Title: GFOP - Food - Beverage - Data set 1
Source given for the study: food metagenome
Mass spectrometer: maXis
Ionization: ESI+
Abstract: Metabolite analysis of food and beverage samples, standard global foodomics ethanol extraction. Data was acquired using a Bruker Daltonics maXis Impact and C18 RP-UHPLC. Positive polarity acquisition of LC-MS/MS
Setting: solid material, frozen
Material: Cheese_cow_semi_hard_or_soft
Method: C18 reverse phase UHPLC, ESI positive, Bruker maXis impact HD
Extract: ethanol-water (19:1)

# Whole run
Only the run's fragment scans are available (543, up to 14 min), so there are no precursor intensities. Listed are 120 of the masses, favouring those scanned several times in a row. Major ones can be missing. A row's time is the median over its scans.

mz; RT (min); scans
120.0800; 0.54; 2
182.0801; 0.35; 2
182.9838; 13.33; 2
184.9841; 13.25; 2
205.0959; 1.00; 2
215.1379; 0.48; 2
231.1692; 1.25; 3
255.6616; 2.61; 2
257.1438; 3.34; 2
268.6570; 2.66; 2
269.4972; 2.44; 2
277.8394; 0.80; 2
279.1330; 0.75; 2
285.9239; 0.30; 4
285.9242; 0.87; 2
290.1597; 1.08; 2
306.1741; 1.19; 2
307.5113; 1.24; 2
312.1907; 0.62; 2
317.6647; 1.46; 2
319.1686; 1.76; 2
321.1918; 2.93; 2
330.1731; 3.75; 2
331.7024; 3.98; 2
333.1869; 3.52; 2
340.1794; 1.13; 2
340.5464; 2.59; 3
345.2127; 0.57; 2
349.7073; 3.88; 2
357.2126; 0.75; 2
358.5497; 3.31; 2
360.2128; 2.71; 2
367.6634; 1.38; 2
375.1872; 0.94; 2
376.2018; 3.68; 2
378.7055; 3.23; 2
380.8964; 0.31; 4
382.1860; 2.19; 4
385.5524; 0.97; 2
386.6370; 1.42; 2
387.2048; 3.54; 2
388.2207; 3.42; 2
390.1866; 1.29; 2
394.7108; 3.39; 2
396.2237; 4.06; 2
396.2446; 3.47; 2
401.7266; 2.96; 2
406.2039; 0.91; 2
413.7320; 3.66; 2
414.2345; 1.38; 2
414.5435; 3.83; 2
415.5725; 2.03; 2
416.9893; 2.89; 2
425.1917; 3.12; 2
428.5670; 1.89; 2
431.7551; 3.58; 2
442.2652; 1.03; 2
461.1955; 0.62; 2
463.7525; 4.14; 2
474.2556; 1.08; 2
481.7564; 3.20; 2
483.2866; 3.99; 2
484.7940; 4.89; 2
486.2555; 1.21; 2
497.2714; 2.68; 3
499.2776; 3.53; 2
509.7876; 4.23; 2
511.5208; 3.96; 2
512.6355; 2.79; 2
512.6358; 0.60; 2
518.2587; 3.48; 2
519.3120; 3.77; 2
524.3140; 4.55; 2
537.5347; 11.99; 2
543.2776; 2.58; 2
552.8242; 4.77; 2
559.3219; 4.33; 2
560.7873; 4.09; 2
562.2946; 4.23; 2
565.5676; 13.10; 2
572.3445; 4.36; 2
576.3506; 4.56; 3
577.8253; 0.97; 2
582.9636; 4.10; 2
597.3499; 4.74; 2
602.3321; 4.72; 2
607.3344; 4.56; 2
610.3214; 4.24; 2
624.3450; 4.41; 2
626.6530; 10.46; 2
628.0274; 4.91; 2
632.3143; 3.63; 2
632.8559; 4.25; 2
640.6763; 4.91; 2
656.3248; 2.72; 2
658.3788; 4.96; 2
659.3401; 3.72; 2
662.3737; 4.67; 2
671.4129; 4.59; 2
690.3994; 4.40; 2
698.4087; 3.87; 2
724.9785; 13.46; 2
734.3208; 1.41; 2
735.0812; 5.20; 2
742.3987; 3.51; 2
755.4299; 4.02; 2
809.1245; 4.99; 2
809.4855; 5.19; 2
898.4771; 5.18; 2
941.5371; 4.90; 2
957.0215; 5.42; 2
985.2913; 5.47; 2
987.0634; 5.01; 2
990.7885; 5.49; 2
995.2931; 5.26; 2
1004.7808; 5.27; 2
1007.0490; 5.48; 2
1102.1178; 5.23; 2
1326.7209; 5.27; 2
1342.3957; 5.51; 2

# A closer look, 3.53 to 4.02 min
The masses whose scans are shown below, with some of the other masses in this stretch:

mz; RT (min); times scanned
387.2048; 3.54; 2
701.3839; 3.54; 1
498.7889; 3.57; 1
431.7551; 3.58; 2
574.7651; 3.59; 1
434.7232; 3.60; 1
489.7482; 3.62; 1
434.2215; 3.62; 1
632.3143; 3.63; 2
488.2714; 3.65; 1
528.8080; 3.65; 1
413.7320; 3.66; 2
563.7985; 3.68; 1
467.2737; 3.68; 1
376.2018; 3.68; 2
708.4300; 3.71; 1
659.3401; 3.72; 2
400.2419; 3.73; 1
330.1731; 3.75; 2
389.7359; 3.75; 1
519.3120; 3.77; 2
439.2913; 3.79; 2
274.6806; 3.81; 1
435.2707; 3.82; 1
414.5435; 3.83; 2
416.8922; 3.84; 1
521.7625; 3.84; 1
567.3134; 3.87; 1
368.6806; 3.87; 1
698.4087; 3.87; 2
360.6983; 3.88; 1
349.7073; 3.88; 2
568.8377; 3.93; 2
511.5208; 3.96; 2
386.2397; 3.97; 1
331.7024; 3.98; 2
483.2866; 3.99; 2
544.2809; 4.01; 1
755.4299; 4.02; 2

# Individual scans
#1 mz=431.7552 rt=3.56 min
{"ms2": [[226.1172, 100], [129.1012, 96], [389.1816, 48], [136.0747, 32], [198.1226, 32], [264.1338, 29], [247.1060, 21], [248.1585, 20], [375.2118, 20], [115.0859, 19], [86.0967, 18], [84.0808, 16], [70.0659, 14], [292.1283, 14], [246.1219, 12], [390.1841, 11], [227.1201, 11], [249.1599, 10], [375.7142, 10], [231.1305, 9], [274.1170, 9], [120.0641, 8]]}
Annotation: Small ions: 115.0859 C5H11N2O+, 86.0967 C5H12N+, 84.0808 C5H10N+, 70.0659 C4H8N+. Commonly read as 86.0967 (leucine or isoleucine immonium), 84.0808 (lysine or pipecolate immonium), though other structures fit.

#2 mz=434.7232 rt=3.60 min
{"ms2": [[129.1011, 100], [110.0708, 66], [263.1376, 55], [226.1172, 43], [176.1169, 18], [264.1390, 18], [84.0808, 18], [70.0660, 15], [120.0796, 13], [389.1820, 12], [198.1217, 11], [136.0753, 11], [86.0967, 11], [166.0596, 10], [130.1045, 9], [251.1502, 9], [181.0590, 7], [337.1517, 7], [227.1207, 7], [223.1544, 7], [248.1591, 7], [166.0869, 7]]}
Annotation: Small ions: 110.0708 C5H8N3+, 86.0967 C5H12N+, 84.0808 C5H10N+, 70.0660 C4H8N+. Commonly read as 110.0708 (histidine immonium), 84.0808 (lysine or pipecolate immonium), 70.0660 (proline immonium), though other structures fit.

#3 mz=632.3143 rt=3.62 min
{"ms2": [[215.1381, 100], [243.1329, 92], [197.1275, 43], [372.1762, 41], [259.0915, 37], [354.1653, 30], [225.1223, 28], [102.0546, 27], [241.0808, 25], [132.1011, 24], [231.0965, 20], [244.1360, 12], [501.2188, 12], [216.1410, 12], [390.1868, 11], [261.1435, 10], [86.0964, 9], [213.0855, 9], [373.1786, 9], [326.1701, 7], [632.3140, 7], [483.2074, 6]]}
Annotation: Likely formula C27H45N5O12 ([M+H]+, ion C27H46N5O12+).
Peak formulas, by exact mass: 632.3140 precursor; 501.2188 C21H33N4O10+ loss of C6H13NO2; 483.2074 C21H31N4O9+ loss of C6H15NO3; 390.1868 C16H28N3O8+; 372.1762 C16H26N3O7+; 354.1653 C16H24N3O6+; 326.1701 C15H24N3O5+; 261.1435 C11H21N2O5+; 259.0915 C10H15N2O6+; 243.1329 C11H19N2O4+; 241.0808 C10H13N2O5+; 231.0965 C9H15N2O5+; 215.1381 C10H19N2O3+; 197.1275 C10H17N2O2+; 132.1011 C6H14NO2+; 102.0546 C4H8NO2+; 86.0964 C5H12N+

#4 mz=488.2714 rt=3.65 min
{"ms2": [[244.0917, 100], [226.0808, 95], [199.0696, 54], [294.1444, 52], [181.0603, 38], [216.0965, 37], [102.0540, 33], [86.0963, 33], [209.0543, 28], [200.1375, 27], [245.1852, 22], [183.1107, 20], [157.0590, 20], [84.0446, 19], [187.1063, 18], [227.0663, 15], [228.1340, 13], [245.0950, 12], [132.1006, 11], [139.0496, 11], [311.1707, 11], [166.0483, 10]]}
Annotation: Likely formula C21H37N5O8 ([M+H]+, ion C21H38N5O8+).
Possible structures for C21H37N5O8 [M+H]+ (probability): CC(C)CC(NC(=O)C(CC(C)C)NC(=O)C(CC(N)=O)NC(=O)C(N)CCC(=O)O)C(=O)O (in silico): 0.06; CCC(C)C(NC(=O)C(CC(N)=O)NC(=O)C(N)CCC(=O)O)C(=O)NC(CC(C)C)C(=O)O (in silico): 0.05; CCC(C)C(NC(=O)C(CC(C)C)NC(=O)C(CC(N)=O)NC(=O)C(N)CCC(=O)O)C(=O)O (in silico): 0.03; not listed: 0.86
Peak formulas, by exact mass: 294.1444 C14H20N3O4+ loss of C7H18N2O4; 245.1852 C12H25N2O3+; 244.0917 C9H14N3O5+; 228.1340 C10H18N3O3+; 227.0663 C9H11N2O5+; 226.0808 C9H12N3O4+; 216.0965 C8H14N3O4+; 183.1107 C7H13N5O+•; 181.0603 C8H9N2O3+; 166.0483 C6H6N4O2+•; 139.0496 C6H7N2O2+; 86.0963 C5H12N+; 84.0446 C4H6NO+

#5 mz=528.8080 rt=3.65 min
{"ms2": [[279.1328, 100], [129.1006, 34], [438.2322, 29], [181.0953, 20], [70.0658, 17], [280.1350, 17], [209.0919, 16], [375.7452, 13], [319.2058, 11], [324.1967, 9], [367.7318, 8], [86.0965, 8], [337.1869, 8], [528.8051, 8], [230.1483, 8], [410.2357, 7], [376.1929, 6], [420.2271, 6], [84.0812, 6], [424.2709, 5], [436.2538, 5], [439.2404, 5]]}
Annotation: Small ions: 86.0965 C5H12N+, 84.0812 C5H10N+, 70.0658 C4H8N+. Commonly read as 70.0658 (proline immonium), though other structures fit.

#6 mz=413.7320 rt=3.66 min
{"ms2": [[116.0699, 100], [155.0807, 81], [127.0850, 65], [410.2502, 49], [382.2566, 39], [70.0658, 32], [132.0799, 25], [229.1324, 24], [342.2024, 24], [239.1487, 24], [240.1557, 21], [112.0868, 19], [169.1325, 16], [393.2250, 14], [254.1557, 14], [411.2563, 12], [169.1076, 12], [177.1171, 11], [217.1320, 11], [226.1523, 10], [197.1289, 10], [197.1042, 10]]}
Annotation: Small ions: 116.0699 C5H10NO2+, 70.0658 C4H8N+. Commonly read as 70.0658 (proline immonium), though other structures fit.

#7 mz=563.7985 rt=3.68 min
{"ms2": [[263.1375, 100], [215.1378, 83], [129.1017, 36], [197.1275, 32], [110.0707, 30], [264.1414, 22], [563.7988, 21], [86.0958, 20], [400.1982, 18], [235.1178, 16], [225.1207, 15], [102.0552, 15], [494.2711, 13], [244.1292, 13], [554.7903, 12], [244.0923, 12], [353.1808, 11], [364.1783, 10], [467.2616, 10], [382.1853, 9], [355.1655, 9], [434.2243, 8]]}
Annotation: Small ions: 110.0707 C5H8N3+, 102.0552 C4H8NO2+, 86.0958 C5H12N+. Commonly read as 110.0707 (histidine immonium), 86.0958 (leucine or isoleucine immonium), though other structures fit.

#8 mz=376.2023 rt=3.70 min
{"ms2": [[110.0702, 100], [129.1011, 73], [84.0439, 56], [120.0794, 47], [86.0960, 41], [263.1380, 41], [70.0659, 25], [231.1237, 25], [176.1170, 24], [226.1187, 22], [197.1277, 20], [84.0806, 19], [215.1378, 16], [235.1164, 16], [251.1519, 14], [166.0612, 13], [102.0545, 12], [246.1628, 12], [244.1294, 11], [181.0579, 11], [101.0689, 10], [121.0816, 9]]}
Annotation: Small ions: 102.0545 C4H8NO2+, 86.0960 C5H12N+, 84.0806 C5H10N+, 84.0439 C4H6NO+, 70.0659 C4H8N+. Commonly read as 86.0960 (leucine or isoleucine immonium), 84.0806 (lysine or pipecolate immonium), 84.0439 (glutamate or glutamine fragment), though other structures fit.

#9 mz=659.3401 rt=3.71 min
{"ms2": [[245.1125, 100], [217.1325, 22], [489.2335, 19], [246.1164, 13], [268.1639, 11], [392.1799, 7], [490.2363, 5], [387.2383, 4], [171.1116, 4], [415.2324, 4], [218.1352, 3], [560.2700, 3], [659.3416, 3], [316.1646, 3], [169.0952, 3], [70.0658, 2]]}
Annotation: [M+H]+ of C32H46N6O9; probably CC(NC(=O)C(N)C(C)C)C(=O)N1CCCC1C(=O)NC(Cc1ccccc1)C(=O)N1CCCC1C(=O)NC(CCC(=O)O)C(=O)O or a near isomer. Class: Carboxylic acids and derivatives.
Peak formulas, by exact mass: 659.3416 precursor; 245.1125 C10H17N2O5+

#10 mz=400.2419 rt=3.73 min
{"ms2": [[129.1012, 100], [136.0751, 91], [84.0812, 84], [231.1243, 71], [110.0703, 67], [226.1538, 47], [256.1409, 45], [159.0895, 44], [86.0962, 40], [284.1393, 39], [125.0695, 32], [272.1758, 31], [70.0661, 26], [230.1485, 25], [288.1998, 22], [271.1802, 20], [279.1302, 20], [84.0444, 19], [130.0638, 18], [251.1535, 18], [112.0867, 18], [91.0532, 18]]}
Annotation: Small ions: 86.0962 C5H12N+, 84.0812 C5H10N+, 84.0444 C4H6NO+, 70.0661 C4H8N+. Commonly read as 86.0962 (leucine or isoleucine immonium), 84.0812 (lysine or pipecolate immonium), 84.0444 (glutamate or glutamine fragment), though other structures fit.

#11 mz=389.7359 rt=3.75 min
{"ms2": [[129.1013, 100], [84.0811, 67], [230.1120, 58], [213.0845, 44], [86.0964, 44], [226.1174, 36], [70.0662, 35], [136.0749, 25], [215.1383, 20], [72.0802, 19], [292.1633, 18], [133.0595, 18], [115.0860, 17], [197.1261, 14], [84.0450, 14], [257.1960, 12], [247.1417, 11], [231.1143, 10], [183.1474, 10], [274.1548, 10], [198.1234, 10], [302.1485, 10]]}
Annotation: Small ions: 115.0860 C5H11N2O+, 86.0964 C5H12N+, 84.0811 C5H10N+, 84.0450 C4H6NO+, 72.0802 C4H10N+, 70.0662 C4H8N+. Commonly read as 86.0964 (leucine or isoleucine immonium), 84.0811 (lysine or pipecolate immonium), 70.0662 (proline immonium), though other structures fit.

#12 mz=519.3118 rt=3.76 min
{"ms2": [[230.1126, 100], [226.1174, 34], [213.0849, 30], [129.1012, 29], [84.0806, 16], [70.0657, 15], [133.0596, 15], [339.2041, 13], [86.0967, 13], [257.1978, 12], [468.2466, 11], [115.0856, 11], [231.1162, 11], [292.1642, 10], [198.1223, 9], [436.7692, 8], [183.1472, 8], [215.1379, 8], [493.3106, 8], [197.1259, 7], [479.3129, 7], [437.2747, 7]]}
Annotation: Small ions: 115.0856 C5H11N2O+, 86.0967 C5H12N+, 84.0806 C5H10N+, 70.0657 C4H8N+. Commonly read as 84.0806 (lysine or pipecolate immonium), 70.0657 (proline immonium), though other structures fit.

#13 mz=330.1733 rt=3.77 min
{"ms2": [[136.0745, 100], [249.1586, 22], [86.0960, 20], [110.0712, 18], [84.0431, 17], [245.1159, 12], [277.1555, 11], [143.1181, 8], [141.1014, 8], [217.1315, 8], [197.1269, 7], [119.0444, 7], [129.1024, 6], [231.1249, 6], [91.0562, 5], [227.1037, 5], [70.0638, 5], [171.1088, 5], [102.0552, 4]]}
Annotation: Small ions: 143.1181 C7H15N2O+, 86.0960 C5H12N+. Commonly read as 86.0960 (leucine or isoleucine immonium), though other structures fit.

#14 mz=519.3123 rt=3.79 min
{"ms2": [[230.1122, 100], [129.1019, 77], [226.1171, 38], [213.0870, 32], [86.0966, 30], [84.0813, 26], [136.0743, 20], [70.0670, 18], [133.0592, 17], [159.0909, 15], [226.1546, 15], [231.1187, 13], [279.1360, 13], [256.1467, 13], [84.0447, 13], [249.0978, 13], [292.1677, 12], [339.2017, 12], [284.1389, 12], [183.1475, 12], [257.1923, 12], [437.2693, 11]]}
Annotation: Small ions: 159.0909 C10H11N2+, 86.0966 C5H12N+, 84.0813 C5H10N+, 84.0447 C4H6NO+. Commonly read as 159.0909 (tryptophan immonium), 86.0966 (leucine or isoleucine immonium), 84.0813 (lysine or pipecolate immonium), though other structures fit.

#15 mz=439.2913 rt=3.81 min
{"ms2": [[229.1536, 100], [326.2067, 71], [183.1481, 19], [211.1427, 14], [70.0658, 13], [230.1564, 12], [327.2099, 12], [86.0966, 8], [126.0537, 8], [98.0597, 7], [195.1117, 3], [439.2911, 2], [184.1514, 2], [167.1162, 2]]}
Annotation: Likely formula C22H38N4O5 ([M+H]+, ion C22H39N4O5+).
Possible structures for C22H38N4O5 [M+H]+ (probability): CC(C)CC(N)C(=O)N1CCCC1C(=O)N1CCCC1C(=O)NC(CC(C)C)C(=O)O: 0.13; CCC(C)C(N)C(=O)N1CCCC1C(=O)N1CCCC1C(=O)NC(CC(C)C)C(=O)O (in silico): 0.06; CCC(C)C(N)C(=O)N1CCCC1C(=O)N1CCCC1C(=O)NC(C(=O)O)C(C)CC (in silico): 0.05; CCC(C)C(NC(=O)C1CCCN1C(=O)C1CCCN1C(=O)C(N)CC(C)C)C(=O)O (in silico): 0.04; not listed: 0.72
Peak formulas, by exact mass: 439.2911 precursor; 326.2067 C16H28N3O4+ loss of C6H11NO; 229.1536 C11H21N2O3+; 183.1481 C10H19N2O+; 98.0597 C5H8NO+; 86.0966 C5H12N+; 70.0658 C4H8N+

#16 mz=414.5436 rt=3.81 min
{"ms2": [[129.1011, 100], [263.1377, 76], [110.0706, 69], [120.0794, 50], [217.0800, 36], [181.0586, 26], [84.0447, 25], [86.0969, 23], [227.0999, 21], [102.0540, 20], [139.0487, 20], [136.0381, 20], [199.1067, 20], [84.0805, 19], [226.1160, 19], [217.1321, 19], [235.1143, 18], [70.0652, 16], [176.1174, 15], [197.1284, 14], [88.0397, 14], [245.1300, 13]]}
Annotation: Small ions: 110.0706 C5H8N3+, 102.0540 C4H8NO2+, 88.0397 C3H6NO2+, 86.0969 C5H12N+, 84.0805 C5H10N+, 84.0447 C4H6NO+, 70.0652 C4H8N+. Commonly read as 110.0706 (histidine immonium), 86.0969 (leucine or isoleucine immonium), 84.0805 (lysine or pipecolate immonium), though other structures fit.

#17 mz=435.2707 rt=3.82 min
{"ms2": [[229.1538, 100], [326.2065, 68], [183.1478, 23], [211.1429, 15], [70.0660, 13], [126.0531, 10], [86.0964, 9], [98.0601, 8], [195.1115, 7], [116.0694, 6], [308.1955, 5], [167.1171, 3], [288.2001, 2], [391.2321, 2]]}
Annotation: Small ions: 86.0964 C5H12N+, 70.0660 C4H8N+.

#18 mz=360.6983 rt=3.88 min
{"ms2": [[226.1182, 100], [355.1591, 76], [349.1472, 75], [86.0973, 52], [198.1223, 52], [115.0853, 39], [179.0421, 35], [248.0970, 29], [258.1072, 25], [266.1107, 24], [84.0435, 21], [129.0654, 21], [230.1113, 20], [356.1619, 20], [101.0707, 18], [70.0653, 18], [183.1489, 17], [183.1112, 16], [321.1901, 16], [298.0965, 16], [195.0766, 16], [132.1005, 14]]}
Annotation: Small ions: 129.0654 C5H9N2O2+, 101.0707 C4H9N2O+, 86.0973 C5H12N+, 70.0653 C4H8N+. Commonly read as 86.0973 (leucine or isoleucine immonium), 70.0653 (proline immonium), though other structures fit.

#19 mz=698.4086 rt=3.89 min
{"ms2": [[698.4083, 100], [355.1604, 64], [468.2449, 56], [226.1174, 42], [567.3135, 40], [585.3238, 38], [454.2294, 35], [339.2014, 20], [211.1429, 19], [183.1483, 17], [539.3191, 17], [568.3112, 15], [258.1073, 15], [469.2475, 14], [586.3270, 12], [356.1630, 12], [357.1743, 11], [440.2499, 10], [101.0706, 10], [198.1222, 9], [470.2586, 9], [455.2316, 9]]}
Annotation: Likely formula C32H55N7O10 ([M+H]+, ion C32H56N7O10+).
Peak formulas, by exact mass: 698.4083 precursor; 585.3238 C26H45N6O9+ loss of C6H11NO; 468.2449 C21H34N5O7+; 454.2294 C20H32N5O7+; 198.1222 C7H14N6O+•; 183.1483 C10H19N2O+; 101.0706 C4H9N2O+

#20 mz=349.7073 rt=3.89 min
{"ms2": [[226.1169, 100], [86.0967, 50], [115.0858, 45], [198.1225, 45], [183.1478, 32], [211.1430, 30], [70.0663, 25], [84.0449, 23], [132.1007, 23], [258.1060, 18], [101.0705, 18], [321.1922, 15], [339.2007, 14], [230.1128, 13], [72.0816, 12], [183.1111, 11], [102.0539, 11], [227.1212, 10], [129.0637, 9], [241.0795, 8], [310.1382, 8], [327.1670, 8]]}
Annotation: Small ions: 115.0858 C5H11N2O+, 101.0705 C4H9N2O+, 86.0967 C5H12N+, 84.0449 C4H6NO+, 72.0816 C4H10N+. Commonly read as 86.0967 (leucine or isoleucine immonium), 84.0449 (glutamate or glutamine fragment), though other structures fit.

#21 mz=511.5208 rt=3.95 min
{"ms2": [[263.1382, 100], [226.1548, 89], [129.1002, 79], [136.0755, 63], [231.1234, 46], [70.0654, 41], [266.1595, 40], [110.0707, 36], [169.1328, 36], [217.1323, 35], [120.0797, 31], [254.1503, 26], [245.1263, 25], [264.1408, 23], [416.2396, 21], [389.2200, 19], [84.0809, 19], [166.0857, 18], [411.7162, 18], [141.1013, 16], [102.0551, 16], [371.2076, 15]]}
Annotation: Small ions: 110.0707 C5H8N3+, 102.0551 C4H8NO2+, 84.0809 C5H10N+, 70.0654 C4H8N+. Commonly read as 110.0707 (histidine immonium), 84.0809 (lysine or pipecolate immonium), 70.0654 (proline immonium), though other structures fit.

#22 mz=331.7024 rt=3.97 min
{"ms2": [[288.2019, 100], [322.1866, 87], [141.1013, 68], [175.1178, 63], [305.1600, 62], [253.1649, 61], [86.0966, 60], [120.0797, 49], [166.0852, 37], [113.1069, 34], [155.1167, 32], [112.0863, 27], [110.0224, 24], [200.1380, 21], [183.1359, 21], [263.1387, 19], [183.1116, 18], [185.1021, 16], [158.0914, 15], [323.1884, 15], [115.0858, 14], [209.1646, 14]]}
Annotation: Small ions: 115.0858 C5H11N2O+, 113.1069 C6H13N2+, 112.0863 C5H10N3+, 86.0966 C5H12N+. Commonly read as 86.0966 (leucine or isoleucine immonium), though other structures fit.

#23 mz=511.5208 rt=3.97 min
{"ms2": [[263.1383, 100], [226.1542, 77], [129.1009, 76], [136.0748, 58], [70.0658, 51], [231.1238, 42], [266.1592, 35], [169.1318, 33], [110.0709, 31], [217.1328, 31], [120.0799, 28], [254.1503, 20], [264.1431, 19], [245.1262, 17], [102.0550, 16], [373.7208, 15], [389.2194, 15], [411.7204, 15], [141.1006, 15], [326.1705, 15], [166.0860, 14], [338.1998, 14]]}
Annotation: Small ions: 110.0709 C5H8N3+, 102.0550 C4H8NO2+, 70.0658 C4H8N+. Commonly read as 110.0709 (histidine immonium), 70.0658 (proline immonium), though other structures fit.

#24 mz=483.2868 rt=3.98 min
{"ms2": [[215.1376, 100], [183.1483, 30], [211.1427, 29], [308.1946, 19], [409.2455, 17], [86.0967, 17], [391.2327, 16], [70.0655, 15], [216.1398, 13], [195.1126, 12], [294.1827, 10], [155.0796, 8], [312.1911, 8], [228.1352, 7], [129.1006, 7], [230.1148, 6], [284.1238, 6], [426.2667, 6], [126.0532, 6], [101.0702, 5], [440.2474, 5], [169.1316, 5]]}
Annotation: Small ions: 101.0702 C4H9N2O+, 86.0967 C5H12N+, 70.0655 C4H8N+. Commonly read as 86.0967 (leucine or isoleucine immonium), though other structures fit.

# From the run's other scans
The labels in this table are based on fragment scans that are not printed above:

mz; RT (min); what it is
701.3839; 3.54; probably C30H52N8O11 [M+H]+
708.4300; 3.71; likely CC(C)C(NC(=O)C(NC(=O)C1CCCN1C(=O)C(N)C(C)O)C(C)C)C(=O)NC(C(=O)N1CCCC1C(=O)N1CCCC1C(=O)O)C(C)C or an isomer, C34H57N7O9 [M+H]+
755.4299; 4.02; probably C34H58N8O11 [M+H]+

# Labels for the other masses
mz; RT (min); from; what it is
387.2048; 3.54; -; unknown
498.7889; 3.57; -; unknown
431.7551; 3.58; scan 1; unknown
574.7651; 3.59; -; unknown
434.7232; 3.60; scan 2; unknown
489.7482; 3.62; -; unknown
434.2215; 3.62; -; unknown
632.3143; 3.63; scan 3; probably C27H45N5O12 [M+H]+
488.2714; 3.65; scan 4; probably C21H37N5O8 [M+H]+
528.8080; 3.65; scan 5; unknown
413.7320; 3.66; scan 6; unknown
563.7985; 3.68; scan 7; unknown
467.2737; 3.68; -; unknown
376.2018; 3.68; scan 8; unknown
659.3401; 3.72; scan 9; likely CC(NC(=O)C(N)C(C)C)C(=O)N1CCCC1C(=O)NC(Cc1ccccc1)C(=O)N1CCCC1C(=O)NC(CCC(=O)O)C(=O)O or an isomer, C32H46N6O9 [M+H]+
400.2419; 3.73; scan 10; unknown
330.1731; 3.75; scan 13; unknown
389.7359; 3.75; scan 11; unknown
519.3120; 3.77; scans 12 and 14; unknown
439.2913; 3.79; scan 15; probably C22H38N4O5 [M+H]+
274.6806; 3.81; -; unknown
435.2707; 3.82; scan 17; unknown
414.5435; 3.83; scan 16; unknown
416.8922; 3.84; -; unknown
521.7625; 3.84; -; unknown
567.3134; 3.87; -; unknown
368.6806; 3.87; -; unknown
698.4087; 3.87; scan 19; probably C32H55N7O10 [M+H]+
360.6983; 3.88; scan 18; unknown
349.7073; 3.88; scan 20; unknown
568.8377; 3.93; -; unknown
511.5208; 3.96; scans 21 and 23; unknown
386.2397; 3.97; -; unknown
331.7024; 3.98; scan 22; unknown
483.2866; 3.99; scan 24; unknown
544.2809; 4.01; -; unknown